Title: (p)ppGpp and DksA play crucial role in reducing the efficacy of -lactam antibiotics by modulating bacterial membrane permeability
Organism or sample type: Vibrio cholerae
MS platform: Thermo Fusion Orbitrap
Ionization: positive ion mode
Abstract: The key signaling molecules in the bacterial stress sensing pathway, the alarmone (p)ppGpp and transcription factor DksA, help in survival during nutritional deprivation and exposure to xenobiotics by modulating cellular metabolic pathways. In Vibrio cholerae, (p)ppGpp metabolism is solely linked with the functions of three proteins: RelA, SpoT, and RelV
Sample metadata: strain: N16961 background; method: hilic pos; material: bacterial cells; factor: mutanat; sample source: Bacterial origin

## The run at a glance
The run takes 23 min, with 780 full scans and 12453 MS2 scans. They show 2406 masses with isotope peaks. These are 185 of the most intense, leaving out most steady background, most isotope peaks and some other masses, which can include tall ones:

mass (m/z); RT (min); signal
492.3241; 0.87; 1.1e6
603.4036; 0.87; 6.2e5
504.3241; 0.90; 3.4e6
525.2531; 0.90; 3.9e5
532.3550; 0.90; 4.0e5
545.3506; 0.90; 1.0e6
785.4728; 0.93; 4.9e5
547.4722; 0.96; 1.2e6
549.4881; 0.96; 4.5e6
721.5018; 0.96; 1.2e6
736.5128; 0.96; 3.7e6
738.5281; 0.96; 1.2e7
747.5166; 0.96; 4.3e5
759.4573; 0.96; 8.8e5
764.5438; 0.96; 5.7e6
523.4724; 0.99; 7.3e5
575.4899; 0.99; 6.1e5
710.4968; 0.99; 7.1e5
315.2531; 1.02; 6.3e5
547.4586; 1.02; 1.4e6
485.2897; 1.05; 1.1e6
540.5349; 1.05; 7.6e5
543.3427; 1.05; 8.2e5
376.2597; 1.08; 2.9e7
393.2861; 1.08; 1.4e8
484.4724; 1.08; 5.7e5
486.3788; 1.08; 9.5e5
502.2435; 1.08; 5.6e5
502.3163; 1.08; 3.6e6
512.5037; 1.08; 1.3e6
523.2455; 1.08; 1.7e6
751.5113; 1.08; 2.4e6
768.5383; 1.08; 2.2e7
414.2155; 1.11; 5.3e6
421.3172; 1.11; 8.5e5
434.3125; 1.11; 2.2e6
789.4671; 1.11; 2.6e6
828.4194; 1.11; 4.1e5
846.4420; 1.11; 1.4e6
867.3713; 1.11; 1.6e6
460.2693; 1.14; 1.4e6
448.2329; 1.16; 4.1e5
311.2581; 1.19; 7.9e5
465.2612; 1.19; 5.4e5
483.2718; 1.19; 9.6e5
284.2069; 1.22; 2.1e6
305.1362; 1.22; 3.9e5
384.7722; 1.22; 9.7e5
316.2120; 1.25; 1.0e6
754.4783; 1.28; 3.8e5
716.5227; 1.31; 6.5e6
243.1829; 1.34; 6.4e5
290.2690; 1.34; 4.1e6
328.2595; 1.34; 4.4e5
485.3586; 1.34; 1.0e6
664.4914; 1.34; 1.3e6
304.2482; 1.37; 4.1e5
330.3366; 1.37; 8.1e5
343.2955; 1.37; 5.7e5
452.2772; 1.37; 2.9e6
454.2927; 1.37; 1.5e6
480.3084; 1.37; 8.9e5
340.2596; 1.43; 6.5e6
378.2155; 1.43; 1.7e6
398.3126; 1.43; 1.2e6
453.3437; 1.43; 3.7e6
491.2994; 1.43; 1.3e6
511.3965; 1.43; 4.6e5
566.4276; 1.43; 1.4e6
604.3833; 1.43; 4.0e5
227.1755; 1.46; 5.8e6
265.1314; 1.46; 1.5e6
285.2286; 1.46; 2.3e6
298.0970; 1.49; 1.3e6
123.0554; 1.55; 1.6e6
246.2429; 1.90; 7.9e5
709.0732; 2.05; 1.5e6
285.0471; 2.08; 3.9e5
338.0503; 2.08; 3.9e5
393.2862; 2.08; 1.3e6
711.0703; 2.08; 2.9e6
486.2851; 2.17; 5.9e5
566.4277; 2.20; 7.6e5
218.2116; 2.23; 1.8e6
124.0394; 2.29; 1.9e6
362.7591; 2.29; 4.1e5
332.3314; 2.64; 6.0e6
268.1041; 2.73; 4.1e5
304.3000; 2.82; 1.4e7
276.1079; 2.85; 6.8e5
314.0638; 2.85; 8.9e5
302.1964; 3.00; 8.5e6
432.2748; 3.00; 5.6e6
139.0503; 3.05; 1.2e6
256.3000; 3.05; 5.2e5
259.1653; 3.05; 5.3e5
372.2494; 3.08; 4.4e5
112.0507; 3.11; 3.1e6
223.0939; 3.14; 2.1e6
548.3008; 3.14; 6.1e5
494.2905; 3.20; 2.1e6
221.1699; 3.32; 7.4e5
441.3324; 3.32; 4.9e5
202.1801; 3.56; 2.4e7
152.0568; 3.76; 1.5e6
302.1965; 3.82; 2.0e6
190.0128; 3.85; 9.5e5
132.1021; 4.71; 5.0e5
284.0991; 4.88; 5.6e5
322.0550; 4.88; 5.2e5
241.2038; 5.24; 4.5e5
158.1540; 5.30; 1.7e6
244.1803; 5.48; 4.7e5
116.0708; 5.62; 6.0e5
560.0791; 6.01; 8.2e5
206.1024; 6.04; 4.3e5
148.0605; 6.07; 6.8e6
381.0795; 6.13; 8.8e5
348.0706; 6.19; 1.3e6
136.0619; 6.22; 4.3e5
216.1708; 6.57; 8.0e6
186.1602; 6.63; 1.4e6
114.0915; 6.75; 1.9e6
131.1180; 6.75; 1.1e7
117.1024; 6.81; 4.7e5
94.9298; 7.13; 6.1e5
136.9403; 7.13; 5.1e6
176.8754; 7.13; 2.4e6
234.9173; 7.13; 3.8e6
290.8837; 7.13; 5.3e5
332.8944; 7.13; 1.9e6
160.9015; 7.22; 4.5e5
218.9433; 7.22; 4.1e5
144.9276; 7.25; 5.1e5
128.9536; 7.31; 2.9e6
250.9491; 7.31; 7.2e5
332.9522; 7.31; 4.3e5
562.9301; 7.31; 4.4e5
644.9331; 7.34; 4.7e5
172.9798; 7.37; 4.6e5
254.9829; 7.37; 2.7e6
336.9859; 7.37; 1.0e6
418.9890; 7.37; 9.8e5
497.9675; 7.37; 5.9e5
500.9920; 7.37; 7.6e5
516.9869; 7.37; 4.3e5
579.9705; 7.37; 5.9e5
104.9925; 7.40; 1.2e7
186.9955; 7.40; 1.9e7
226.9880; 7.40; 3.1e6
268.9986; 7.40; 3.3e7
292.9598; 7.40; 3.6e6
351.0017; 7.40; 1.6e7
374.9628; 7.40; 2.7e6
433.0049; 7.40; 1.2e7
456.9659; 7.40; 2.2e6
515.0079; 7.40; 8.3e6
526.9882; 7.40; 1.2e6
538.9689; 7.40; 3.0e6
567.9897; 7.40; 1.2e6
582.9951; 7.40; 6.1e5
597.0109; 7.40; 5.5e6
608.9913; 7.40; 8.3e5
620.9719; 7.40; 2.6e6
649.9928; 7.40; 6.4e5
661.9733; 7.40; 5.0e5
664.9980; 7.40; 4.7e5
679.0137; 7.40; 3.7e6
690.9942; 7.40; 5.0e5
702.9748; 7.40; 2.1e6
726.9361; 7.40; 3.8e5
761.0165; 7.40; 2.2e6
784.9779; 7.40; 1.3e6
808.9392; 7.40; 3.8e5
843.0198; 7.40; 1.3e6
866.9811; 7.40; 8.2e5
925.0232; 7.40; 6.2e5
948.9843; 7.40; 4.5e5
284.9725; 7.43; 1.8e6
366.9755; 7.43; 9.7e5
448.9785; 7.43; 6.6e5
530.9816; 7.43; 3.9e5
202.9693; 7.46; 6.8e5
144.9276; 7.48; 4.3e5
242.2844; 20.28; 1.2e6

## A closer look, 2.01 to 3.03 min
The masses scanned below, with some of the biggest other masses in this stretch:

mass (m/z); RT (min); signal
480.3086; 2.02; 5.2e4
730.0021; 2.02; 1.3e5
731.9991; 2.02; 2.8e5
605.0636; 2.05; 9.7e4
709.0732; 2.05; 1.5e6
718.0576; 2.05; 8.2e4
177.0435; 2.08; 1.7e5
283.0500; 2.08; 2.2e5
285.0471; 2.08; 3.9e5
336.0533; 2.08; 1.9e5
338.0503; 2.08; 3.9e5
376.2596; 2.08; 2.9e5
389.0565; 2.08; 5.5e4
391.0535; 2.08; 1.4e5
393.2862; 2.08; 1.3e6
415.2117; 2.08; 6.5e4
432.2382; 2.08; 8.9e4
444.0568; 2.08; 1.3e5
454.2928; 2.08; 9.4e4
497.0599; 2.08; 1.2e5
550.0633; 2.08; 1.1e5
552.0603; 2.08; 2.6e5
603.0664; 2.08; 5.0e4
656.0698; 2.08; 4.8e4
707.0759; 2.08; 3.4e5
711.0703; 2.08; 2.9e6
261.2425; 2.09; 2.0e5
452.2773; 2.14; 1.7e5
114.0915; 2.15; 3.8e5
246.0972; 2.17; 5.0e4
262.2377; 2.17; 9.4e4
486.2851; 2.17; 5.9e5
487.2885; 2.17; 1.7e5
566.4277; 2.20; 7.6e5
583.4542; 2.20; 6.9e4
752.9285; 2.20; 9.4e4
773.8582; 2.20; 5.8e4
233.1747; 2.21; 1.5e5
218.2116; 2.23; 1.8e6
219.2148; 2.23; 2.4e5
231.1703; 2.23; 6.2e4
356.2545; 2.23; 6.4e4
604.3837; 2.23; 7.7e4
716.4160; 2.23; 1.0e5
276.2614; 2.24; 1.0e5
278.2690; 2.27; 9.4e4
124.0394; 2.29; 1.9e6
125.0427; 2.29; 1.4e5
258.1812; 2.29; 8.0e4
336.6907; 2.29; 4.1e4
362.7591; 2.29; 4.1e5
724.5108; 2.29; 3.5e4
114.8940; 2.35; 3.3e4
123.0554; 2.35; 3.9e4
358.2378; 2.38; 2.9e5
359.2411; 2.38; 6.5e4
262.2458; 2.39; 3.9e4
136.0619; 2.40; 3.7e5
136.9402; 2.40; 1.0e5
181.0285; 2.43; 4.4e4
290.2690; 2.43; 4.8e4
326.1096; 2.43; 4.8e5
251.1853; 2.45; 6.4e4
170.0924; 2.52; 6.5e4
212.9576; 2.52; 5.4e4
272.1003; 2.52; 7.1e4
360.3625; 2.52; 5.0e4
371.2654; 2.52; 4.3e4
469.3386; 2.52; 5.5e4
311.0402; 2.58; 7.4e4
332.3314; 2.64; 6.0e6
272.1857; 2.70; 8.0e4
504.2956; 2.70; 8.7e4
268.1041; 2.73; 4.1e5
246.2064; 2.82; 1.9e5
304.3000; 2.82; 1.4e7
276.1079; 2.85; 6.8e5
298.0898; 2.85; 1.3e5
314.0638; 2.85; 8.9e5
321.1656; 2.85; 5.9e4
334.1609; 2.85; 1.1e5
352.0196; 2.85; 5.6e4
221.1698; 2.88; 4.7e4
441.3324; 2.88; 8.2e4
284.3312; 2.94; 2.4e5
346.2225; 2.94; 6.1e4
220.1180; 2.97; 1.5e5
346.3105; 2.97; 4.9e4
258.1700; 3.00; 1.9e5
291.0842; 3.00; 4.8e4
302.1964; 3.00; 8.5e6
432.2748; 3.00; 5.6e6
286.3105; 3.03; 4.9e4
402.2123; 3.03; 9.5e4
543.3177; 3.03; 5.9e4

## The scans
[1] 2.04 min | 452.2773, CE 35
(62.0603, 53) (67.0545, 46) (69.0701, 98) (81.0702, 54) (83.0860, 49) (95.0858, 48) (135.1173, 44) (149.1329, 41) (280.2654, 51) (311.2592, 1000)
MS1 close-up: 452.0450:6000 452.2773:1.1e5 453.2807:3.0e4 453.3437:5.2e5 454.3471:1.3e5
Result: [M+H]+ of LPE 16:1, C21H42NO7P (rule-based lipid annotation).
Peak formulas, by exact mass: 311.2592: C19H35O3+; 280.2654: C18H34NO+; 149.1329: C11H17+; 135.1173: C10H15+; 95.0858: C7H11+; 83.0860: C6H11+; 81.0702: C6H9+; 69.0701: C5H9+; 67.0545: C5H7+; 62.0603: C2H8NO+

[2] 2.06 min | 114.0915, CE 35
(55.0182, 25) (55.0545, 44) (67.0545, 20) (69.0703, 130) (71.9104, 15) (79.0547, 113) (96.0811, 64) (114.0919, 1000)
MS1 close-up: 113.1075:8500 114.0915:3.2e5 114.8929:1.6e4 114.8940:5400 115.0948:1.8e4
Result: Composition C6H12NO+; not identified further.
Peak formulas, by exact mass: 114.0919: C6H12NO+ precursor; 96.0811: C6H10N+ (H2O lost); 79.0547: C6H7+ (H2O + NH3 lost); 69.0703: C5H9+ (CH3NO lost); 67.0545: C5H7+ (CH5NO lost); 55.0545: C4H7+ (C2H5NO lost); 55.0182: C3H3O+ (C3H9N lost)

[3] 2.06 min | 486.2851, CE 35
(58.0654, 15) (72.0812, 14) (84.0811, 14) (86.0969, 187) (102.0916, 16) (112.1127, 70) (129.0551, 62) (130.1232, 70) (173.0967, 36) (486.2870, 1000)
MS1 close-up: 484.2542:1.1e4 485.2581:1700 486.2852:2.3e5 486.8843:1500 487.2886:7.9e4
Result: C28H40NO6+; most likely C28H39NO6 as [M+H]+. No structure assigned. Likely class: Benzene and substituted derivatives.
Candidates for C28H39NO6 [M+H]+, with the chance of each: C=CC(=O)OCC(O)COc1ccc(C(C)(C)c2ccc(OCC(O)CN(CC)CC)cc2)cc1 (in silico) 0.16; other 0.84
Peak formulas, by exact mass: 486.2870: C28H40NO6+ precursor; 173.0967: C12H13O+; 130.1232: C7H16NO+; 129.0551: C6H9O3+; 112.1127: C7H14N+; 102.0916: C5H12NO+; 86.0969: C5H12N+; 84.0811: C5H10N+; 72.0812: C4H10N+; 58.0654: C3H8N+

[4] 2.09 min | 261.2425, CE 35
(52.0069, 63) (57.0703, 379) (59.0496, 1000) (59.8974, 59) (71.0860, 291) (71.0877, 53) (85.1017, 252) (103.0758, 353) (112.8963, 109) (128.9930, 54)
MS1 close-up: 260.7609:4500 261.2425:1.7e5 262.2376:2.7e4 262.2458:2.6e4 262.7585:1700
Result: C15H33O3+; most likely C15H32O3 as [M+H]+. No structure assigned. Likely class: Organooxygen compounds.
Candidates for C15H32O3 [M+H]+, with the chance of each: 1-[2-(2-methoxyethoxy)ethoxy]decane, CCCCCCCCCCOCCOCCOC 0.45; other 0.55
Peak formulas, by exact mass: 103.0758: C5H11O2+; 85.1017: C6H13+; 71.0860: C5H11+; 59.0496: C3H7O+; 57.0703: C4H9+

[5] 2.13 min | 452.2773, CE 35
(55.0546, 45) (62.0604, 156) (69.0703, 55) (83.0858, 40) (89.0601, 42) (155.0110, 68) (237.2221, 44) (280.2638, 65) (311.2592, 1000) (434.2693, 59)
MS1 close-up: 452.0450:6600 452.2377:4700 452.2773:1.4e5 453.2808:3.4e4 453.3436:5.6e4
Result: Lipid: LPE 16:1 (C21H42NO7P, [M+H]+).
Peak formulas, by exact mass: 434.2693: C21H41NO6P+ (H2O lost); 311.2592: C19H35O3+; 280.2638: C18H34NO+; 237.2221: C16H29O+; 155.0110: C3H8O5P+; 89.0601: C4H9O2+; 83.0858: C6H11+; 69.0703: C5H9+; 62.0604: C2H8NO+; 55.0546: C4H7+

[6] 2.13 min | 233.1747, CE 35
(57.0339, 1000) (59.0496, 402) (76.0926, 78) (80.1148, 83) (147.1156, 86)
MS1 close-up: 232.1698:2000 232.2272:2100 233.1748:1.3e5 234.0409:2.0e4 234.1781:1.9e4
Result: Composition C12H25O4+; not identified further.
Candidates, with the chance of each: Tetrapropylene glycol, CC(O)COC(C)COC(C)COC(C)CO as [M+H-H2O]+ 0.12; 3-[3-(3-prop-2-enoxypropoxy)propoxy]propan-1-ol, C=CCOCCCOCCCOCCCO as [M+H]+ 0.06; other 0.82
Peak formulas, by exact mass: 59.0496: C3H7O+; 57.0339: C3H5O+

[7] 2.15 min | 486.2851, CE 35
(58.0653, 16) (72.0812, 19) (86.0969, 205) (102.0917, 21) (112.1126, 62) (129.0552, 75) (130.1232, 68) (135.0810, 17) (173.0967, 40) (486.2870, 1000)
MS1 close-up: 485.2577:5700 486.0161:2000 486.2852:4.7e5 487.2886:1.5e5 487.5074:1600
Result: Composition C28H40NO6+; not identified further. Likely class: Benzene and substituted derivatives.
Peak formulas, by exact mass: 486.2870: C28H40NO6+ precursor; 173.0967: C12H13O+; 135.0810: C9H11O+; 130.1232: C7H16NO+; 129.0552: C6H9O3+; 112.1126: C7H14N+; 102.0917: C5H12NO+; 86.0969: C5H12N+; 72.0812: C4H10N+; 58.0653: C3H8N+

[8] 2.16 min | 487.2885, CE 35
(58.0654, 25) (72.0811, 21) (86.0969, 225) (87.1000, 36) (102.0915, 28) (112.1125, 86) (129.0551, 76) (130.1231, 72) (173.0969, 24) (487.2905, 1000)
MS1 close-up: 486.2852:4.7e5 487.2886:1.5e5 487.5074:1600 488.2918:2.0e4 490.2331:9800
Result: C28H40NO6+; most likely C28H39NO6 as [M+H]+. No structure assigned. Likely class: Benzene and substituted derivatives. What was isolated is the M+1 isotope of that ion.

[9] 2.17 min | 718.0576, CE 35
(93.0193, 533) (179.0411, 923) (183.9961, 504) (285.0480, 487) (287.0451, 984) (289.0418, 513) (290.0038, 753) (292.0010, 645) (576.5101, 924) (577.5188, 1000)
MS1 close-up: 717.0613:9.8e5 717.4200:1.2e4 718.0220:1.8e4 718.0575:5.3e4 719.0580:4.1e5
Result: No annotation. The spectrum may be mixed.

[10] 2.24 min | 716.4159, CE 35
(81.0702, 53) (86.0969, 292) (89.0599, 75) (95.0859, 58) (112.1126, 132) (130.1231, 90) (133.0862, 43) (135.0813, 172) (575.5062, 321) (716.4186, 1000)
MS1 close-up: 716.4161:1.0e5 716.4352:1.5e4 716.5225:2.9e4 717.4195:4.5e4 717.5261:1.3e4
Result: No annotation.

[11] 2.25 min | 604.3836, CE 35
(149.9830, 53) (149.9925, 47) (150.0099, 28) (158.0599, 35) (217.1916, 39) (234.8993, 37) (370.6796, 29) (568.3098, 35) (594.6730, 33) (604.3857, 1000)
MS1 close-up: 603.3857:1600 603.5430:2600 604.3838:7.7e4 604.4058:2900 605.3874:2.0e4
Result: Ion formula probably C30H55KN5O5+. Another ion of the same compound would help confirm this.

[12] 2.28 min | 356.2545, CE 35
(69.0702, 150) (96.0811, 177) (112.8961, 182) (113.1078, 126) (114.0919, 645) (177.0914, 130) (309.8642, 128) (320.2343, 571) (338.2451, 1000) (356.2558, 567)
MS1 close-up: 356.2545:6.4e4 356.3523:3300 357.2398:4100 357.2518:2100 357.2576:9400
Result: Ion formula probably C18H34N3O4+.
Peak formulas, by exact mass: 356.2558: C18H34N3O4+ precursor; 338.2451: C18H32N3O3+ (H2O lost); 320.2343: C18H30N3O2+ (2 H2O lost); 177.0914: C11H13O2+; 114.0919: C6H12NO+; 113.1078: C6H13N2+; 96.0811: C6H10N+; 69.0702: C5H9+

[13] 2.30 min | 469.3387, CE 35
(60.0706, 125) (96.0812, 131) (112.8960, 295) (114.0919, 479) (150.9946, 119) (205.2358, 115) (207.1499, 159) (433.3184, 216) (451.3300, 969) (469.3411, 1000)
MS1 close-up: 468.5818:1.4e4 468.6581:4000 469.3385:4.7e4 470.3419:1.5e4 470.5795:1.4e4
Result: Ion formula probably C24H45N4O5+.
Peak formulas, by exact mass: 469.3411: C24H45N4O5+ precursor; 451.3300: C24H43N4O4+ (H2O lost); 433.3184: C24H41N4O3+ (2 H2O lost); 207.1499: C12H19N2O+; 114.0919: C6H12NO+; 96.0812: C6H10N+

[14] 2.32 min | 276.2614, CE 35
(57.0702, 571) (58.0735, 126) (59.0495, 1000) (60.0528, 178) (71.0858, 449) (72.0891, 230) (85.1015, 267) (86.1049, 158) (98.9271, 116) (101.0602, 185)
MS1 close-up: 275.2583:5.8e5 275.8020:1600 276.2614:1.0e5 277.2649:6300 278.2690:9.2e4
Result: C16H35O3+; most likely C16H34O3 as [M+H]+. No structure assigned. What was isolated is the M+1 isotope of that ion.

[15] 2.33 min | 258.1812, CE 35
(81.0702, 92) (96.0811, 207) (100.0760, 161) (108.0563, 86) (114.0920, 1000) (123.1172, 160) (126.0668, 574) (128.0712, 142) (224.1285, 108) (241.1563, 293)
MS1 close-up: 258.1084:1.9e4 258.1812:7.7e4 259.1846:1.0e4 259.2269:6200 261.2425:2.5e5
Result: C12H24N3O3+; most likely C12H23N3O3 as [M+H]+. No structure assigned.
Candidates for C12H23N3O3 [M+H]+, with the chance of each: NC(=O)CCCCCNC(=O)CCCCC(N)=O (in silico) 0.18; other 0.82
Peak formulas, by exact mass: 241.1563: C12H21N2O3+ (NH3 lost); 126.0668: C5H8N3O+; 123.1172: C9H15+; 114.0920: C6H12NO+; 108.0563: C5H6N3+; 100.0760: C5H10NO+; 96.0811: C6H10N+; 81.0702: C6H9+

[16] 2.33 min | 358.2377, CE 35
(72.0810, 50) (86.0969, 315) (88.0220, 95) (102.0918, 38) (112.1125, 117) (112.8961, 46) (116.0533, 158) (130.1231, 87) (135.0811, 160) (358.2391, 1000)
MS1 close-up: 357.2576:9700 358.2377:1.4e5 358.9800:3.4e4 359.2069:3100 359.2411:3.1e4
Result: C22H32NO3+; most likely C22H31NO3 as [M+H]+. No structure assigned.
Candidates for C22H31NO3 [M+H]+, with the chance of each: CCN(CC)CC(O)COc1ccc(C(C)(C)c2ccc(O)cc2)cc1 (in silico) 0.18; other 0.82
Peak formulas, by exact mass: 358.2391: C22H32NO3+ precursor; 135.0811: C9H11O+; 130.1231: C7H16NO+; 112.1125: C7H14N+; 102.0918: C5H12NO+; 86.0969: C5H12N+; 72.0810: C4H10N+

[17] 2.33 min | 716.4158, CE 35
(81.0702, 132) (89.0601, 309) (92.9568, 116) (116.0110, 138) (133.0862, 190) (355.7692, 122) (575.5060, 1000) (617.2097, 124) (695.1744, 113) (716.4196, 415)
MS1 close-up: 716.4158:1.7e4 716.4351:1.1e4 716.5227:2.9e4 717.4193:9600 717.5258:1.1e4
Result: Unknown. The spectrum may be mixed.

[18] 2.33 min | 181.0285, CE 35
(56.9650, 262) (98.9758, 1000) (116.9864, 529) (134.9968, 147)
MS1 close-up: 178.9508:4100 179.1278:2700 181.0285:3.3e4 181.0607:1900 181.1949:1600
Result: Reads as inorganic or metal-containing ion.

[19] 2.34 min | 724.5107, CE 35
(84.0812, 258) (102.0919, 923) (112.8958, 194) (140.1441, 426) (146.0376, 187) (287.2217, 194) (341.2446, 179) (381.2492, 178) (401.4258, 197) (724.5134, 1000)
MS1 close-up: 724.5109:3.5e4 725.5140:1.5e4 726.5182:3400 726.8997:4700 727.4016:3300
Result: Unknown.

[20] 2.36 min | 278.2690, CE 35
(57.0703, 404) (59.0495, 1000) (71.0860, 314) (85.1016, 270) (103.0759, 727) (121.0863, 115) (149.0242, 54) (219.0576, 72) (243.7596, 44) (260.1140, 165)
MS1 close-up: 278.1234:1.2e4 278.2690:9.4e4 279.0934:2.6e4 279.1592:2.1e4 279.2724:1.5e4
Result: Tentatively 1-[2-(2-methoxyethoxy)ethoxy]decane, CCCCCCCCCCOCCOCCOC or a related isomer (C15H32O3, [M+NH4]+). Likely class: Organooxygen compounds.
Peak formulas, by exact mass: 121.0863: C5H13O3+; 103.0759: C5H11O2+; 85.1016: C6H13+; 71.0860: C5H11+; 59.0495: C3H7O+; 57.0703: C4H9+

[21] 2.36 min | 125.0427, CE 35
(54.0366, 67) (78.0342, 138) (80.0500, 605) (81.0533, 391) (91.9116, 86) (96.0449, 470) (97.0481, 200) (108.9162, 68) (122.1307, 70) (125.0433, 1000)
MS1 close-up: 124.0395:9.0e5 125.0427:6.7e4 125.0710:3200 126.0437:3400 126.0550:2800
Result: Likely nicotinic acid, O=C(O)c1cccnc1 (C6H5NO2, [M+H]+). Likely class: Pyridines and derivatives. What was isolated is the M+1 isotope of that ion.

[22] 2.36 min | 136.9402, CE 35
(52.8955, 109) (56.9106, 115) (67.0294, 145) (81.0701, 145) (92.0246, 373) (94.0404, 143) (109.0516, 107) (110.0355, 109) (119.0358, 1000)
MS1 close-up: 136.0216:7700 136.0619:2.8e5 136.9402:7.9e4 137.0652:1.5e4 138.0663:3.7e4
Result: Not annotated.

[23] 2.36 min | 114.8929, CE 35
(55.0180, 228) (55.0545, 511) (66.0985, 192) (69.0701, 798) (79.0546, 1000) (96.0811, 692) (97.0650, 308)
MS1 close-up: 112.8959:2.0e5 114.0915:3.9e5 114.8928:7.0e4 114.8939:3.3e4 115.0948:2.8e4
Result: Not annotated.

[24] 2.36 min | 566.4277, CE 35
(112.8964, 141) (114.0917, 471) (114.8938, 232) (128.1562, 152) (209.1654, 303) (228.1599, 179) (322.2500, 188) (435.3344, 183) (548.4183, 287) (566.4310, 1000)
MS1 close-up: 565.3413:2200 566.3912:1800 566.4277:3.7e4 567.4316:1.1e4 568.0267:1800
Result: Appears at about the same time as scan 11, and the two masses fit one molecule, C30H55N5O5, as [M+K]+ there and [M+H]+ here. [M+H]+ of C30H55N5O5; best candidate, uncertain: O=C1CCCCCNC(=O)CCCCCNC(=O)CCCCCNC(=O)CCCCCNC(=O)CCCCCN1. This scan alone may not settle the call.
Candidates for C30H55N5O5 [M+H]+, with the chance of each: O=C1CCCCCNC(=O)CCCCCNC(=O)CCCCCNC(=O)CCCCCNC(=O)CCCCCN1 0.53; other 0.47
Peak formulas, by exact mass: 566.4310: C30H56N5O5+ precursor; 548.4183: C30H54N5O4+ (H2O lost); 435.3344: C24H43N4O3+; 322.2500: C18H32N3O2+; 228.1599: C12H22NO3+; 209.1654: C12H21N2O+; 114.0917: C6H12NO+

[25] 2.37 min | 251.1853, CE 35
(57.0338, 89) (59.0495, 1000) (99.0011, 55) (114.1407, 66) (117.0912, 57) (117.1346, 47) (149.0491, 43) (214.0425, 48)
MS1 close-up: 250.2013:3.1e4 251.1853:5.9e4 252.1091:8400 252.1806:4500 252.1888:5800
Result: Tentatively Tetrapropylene glycol, CC(O)COC(C)COC(C)COC(C)CO or a related isomer (C12H26O5, [M+H]+). Likely class: Organooxygen compounds.
Candidates for C12H26O5 [M+H]+, with the chance of each: Tetrapropylene glycol, CC(O)COC(C)COC(C)COC(C)CO 0.38; CC(O)COCC(C)OC(C)COCC(C)O 0.07; 1-[2-[2-(2-hydroxypropoxy)propoxy]propoxy]propan-2-ol, CC(O)COCC(C)OCC(C)OCC(C)O 0.06; 3-[3-[3-(3-hydroxypropoxy)propoxy]propoxy]propan-1-ol, OCCCOCCCOCCCOCCCO 0.04; other 0.45
Peak formulas, by exact mass: 117.0912: C6H13O2+; 59.0495: C3H7O+; 57.0338: C3H5O+

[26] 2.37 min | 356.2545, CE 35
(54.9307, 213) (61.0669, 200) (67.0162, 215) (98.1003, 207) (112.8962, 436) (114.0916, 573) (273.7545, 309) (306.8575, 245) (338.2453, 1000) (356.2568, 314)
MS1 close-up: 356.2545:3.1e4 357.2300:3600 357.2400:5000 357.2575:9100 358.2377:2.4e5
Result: Ion formula probably C18H34N3O4+.
Candidates for C18H33N3O4 [M+H]+, with the chance of each: CC(C)NC(=O)CC1CC2OC(CNC3CCN(C)CC3)C(O)C2O1 0.11; other 0.89
Peak formulas, by exact mass: 356.2568: C18H34N3O4+ precursor; 338.2453: C18H32N3O3+ (H2O lost); 114.0916: C6H12NO+

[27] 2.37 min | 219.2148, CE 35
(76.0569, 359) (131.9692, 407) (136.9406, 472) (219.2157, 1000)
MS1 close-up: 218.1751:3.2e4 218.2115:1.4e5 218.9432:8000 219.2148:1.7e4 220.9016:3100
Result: Composition C12H28NO2+; not identified further. What was isolated is the M+1 isotope of that ion.

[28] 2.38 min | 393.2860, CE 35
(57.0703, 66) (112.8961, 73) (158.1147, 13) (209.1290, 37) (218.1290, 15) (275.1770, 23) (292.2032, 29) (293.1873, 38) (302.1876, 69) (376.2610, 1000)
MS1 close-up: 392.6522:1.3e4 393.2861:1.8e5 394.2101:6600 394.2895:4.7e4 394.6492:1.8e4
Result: Tentatively CC(C)(C)C(=O)Nc1cc(NC(=O)C(C)(C)C)cc(NC(=O)C(C)(C)C)c1 or a related isomer (C21H33N3O3, [M+NH4]+). Likely class: Benzene and substituted derivatives.
Candidates for C21H33N3O3 [M+NH4]+, with the chance of each: CC(C)(C)C(=O)Nc1cc(NC(=O)C(C)(C)C)cc(NC(=O)C(C)(C)C)c1 0.36; other 0.64
Peak formulas, by exact mass: 376.2610: C21H34N3O3+ (NH3 lost); 57.0703: C4H9+

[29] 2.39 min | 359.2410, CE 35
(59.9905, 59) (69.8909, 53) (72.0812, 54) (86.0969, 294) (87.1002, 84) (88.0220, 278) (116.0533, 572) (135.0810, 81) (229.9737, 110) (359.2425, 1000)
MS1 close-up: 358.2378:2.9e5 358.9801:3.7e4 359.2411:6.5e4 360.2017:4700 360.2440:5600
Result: Composition C22H32NO3+; not identified further. What was isolated is the M+1 isotope of that ion.

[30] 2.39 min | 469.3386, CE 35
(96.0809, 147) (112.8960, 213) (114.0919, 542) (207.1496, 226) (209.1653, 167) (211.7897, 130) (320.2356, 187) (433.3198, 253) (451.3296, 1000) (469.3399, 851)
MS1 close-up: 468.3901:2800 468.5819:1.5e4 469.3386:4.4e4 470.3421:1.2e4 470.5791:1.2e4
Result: Ion formula probably C24H45N4O5+.
Peak formulas, by exact mass: 469.3399: C24H45N4O5+ precursor; 451.3296: C24H43N4O4+ (H2O lost); 433.3198: C24H41N4O3+ (2 H2O lost); 320.2356: C18H30N3O2+; 209.1653: C12H21N2O+; 207.1496: C12H19N2O+; 114.0919: C6H12NO+; 96.0809: C6H10N+

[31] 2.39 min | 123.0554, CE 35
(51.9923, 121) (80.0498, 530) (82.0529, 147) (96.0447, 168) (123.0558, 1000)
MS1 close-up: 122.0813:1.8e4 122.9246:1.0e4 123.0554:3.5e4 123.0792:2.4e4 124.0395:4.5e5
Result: Tentatively Isonicotinamide, NC(=O)c1ccncc1 or a related isomer (C6H6N2O, [M+H]+). The spectrum may be mixed.
Peak formulas, by exact mass: 123.0558: C6H7N2O+ precursor; 96.0447: C5H6NO+ (HCN lost); 80.0498: C5H6N+ (HNCO lost)

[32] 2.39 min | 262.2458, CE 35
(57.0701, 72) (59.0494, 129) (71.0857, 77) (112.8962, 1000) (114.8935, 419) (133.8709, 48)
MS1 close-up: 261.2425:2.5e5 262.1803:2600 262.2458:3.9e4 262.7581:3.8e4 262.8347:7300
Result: Composition C15H33O3+; not identified further. What was isolated is the M+1 isotope of that ion. The spectrum may be mixed.

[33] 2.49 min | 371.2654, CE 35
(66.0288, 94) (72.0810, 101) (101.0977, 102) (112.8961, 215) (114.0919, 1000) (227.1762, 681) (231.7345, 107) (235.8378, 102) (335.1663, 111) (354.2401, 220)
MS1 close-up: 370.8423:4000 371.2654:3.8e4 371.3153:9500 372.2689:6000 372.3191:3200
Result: C18H35N4O4+; most likely C18H34N4O4 as [M+H]+. No structure assigned.
Peak formulas, by exact mass: 354.2401: C18H32N3O4+ (NH3 lost); 227.1762: C12H23N2O2+; 114.0919: C6H12NO+; 72.0810: C4H10N+

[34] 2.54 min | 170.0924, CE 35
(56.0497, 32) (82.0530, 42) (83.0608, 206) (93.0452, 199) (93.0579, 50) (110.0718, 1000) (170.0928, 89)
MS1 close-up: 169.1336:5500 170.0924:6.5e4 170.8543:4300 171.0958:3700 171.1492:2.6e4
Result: [M+H]+, C7H11N3O2, COC(=O)C(N)Cc1cnc[nH]1, Histidine methyl ester [level 2]. (Carboxylic acids and derivatives).
Peak formulas, by exact mass: 170.0928: C7H12N3O2+ precursor; 110.0718: C5H8N3+ histidine immonium; 93.0452: C5H5N2+ (C2H7NO2 lost); 83.0608: C4H7N2+ (piece *Cc1cnc[nH]1); 56.0497: C3H6N+

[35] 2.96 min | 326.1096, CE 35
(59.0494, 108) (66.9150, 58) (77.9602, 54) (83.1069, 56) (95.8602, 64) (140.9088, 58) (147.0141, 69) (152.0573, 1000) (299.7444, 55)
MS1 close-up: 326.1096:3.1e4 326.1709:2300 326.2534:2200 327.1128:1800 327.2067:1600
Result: Ion formula probably C12H16N5O6+. This scan alone may not settle the call.
Candidates for C12H15N5O6 [M+H]+, with the chance of each: CC(=O)OCC1OC(n2cnc3c(=O)[nH]c(N)nc32)C(O)C1O 0.08; CC(=O)Nc1nc2c(ncn2C2OC(CO)C(O)C2O)c(=O)[nH]1 0.03; other 0.89
Peak formulas, by exact mass: 152.0573: C5H6N5O+; 59.0494: C3H7O+

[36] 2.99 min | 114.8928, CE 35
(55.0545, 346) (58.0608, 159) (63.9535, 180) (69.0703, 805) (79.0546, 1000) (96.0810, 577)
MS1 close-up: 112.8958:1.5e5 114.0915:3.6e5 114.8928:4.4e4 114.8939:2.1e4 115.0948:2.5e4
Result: Not annotated. The spectrum may be mixed.

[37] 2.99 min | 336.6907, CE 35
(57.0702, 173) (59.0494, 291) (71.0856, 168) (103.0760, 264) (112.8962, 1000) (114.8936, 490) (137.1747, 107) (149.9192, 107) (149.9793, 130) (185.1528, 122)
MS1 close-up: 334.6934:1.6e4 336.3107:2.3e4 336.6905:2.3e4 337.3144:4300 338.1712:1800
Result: Reads as inorganic or metal-containing ion. The spectrum may be mixed.

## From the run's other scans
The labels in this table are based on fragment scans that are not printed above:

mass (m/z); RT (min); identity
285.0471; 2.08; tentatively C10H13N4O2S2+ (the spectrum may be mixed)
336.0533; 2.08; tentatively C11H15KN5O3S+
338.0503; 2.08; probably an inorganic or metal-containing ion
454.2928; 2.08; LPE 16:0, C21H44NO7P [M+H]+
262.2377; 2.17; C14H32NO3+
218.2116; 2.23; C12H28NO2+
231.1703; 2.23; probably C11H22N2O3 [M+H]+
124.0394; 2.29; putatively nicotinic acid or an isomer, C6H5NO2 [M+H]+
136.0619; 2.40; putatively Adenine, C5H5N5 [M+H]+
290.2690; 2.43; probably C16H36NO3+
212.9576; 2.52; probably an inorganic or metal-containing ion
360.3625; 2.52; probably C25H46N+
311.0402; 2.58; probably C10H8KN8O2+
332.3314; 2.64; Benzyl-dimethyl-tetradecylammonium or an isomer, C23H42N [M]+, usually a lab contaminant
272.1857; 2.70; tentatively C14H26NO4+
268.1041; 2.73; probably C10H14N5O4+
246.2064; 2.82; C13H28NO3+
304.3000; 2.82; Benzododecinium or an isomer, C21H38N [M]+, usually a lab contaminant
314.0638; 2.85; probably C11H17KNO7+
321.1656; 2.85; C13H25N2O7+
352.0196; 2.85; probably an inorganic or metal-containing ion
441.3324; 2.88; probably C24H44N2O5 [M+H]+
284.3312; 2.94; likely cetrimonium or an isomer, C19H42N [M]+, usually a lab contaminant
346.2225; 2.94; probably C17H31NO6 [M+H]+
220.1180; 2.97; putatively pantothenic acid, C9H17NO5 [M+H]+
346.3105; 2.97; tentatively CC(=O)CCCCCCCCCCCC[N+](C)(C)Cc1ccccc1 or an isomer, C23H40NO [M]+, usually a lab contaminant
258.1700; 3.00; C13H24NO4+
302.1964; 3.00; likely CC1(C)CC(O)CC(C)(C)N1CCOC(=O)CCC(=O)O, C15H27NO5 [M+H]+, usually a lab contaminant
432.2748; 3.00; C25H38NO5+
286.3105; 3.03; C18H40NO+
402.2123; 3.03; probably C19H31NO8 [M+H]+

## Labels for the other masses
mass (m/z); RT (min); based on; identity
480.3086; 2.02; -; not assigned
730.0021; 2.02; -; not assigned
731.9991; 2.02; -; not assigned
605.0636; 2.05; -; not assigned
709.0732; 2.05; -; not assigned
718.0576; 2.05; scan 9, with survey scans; probably an isotope peak of 716.0607
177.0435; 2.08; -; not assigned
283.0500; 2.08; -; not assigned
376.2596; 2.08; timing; probably [M+H]+ of the molecule that gives 393.2862 (C21H33N3O3), usually a lab contaminant
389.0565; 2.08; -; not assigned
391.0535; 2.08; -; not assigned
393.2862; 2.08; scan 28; tentatively CC(C)(C)C(=O)Nc1cc(NC(=O)C(C)(C)C)cc(NC(=O)C(C)(C)C)c1 or an isomer, C21H33N3O3 [M+NH4]+, usually a lab contaminant
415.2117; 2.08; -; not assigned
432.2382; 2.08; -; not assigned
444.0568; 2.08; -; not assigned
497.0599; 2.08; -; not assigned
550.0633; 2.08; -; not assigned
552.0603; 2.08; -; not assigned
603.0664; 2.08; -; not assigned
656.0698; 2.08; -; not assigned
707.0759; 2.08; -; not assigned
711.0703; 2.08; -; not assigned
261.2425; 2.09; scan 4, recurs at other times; probably C15H32O3 [M+H]+ (perhaps background, or a peak's tail)
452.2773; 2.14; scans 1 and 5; LPE 16:1, C21H42NO7P [M+H]+
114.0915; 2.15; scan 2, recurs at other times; C6H12NO+ (perhaps background, or a peak's tail)
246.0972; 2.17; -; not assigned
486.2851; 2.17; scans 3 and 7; probably C28H39NO6 [M+H]+
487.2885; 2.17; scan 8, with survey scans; probably an isotope peak of 486.2851
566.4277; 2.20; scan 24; tentatively O=C1CCCCCNC(=O)CCCCCNC(=O)CCCCCNC(=O)CCCCCNC(=O)CCCCCN1, C30H55N5O5 [M+H]+, usually a lab contaminant
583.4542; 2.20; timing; probably [M+NH4]+ of the molecule that gives 566.4277 (C30H55N5O5), usually a lab contaminant
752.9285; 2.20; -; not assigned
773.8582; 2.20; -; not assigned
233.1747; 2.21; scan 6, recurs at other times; C12H25O4+ (perhaps background, or a peak's tail)
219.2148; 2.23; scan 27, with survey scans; probably an isotope peak of 218.2116
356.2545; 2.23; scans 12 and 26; tentatively C18H34N3O4+
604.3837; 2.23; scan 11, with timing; probably [M+K]+ of the molecule that gives 566.4277 (C30H55N5O5), usually a lab contaminant
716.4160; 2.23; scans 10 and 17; not assigned
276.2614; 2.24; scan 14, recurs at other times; perhaps an isotope peak of C16H35O3+ (perhaps background, or a peak's tail)
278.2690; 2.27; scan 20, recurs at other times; tentatively 1-[2-(2-methoxyethoxy)ethoxy]decane or an isomer, C15H32O3 [M+NH4]+, usually a lab contaminant (perhaps background, or a peak's tail)
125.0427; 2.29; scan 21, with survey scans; probably an isotope peak of 124.0394
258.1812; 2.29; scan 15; probably C12H23N3O3 [M+H]+
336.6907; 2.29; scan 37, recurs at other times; probably an inorganic or metal-containing ion (perhaps background, or a peak's tail)
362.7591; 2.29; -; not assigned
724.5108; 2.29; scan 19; not assigned
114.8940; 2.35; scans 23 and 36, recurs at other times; not assigned (perhaps background, or a peak's tail)
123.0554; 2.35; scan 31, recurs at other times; tentatively Isonicotinamide or an isomer, C6H6N2O [M+H]+ (the spectrum may be mixed) (perhaps background, or a peak's tail)
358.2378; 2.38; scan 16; probably C22H31NO3 [M+H]+
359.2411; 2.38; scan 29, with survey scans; probably an isotope peak of 358.2378
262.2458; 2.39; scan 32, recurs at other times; perhaps an isotope peak of C15H33O3+ (perhaps background, or a peak's tail)
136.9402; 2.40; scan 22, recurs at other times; not assigned (perhaps background, or a peak's tail)
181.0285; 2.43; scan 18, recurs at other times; probably an inorganic or metal-containing ion (perhaps background, or a peak's tail)
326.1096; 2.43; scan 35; tentatively C12H16N5O6+
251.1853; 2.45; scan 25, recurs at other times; tentatively Tetrapropylene glycol or an isomer, C12H26O5 [M+H]+, usually a lab contaminant (perhaps background, or a peak's tail)
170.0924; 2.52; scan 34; putatively Histidine methyl ester, C7H11N3O2 [M+H]+
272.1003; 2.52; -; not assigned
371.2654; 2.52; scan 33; probably C18H34N4O4 [M+H]+
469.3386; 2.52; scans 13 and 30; tentatively C24H45N4O5+
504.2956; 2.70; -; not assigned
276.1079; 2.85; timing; probably [M+H]+ of the molecule that gives 314.0638 (C11H17NO7)
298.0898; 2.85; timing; probably [M+Na]+ of the molecule that gives 314.0638 (C11H17NO7)
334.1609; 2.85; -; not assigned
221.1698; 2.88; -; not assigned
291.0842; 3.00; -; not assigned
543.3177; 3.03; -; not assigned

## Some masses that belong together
- At 2.08 min, 2 masses probably come from one molecule, tentatively CC(C)(C)C(=O)Nc1cc(NC(=O)C(C)(C)C)cc(NC(=O)C(C)(C)C)c1 or an isomer (C21H33N3O3), usually a lab contaminant: 393.2862 [M+NH4]+ and 376.2596 [M+H]+.
- At 2.20 min, 3 masses probably come from one molecule, tentatively O=C1CCCCCNC(=O)CCCCCNC(=O)CCCCCNC(=O)CCCCCNC(=O)CCCCCN1 (C30H55N5O5), usually a lab contaminant: 566.4277 [M+H]+, 583.4542 [M+NH4]+ and 604.3837 [M+K]+.
- At 2.85 min, 3 masses probably come from one molecule, C11H17NO7: 314.0638 [M+K]+, 276.1079 [M+H]+ and 298.0898 [M+Na]+.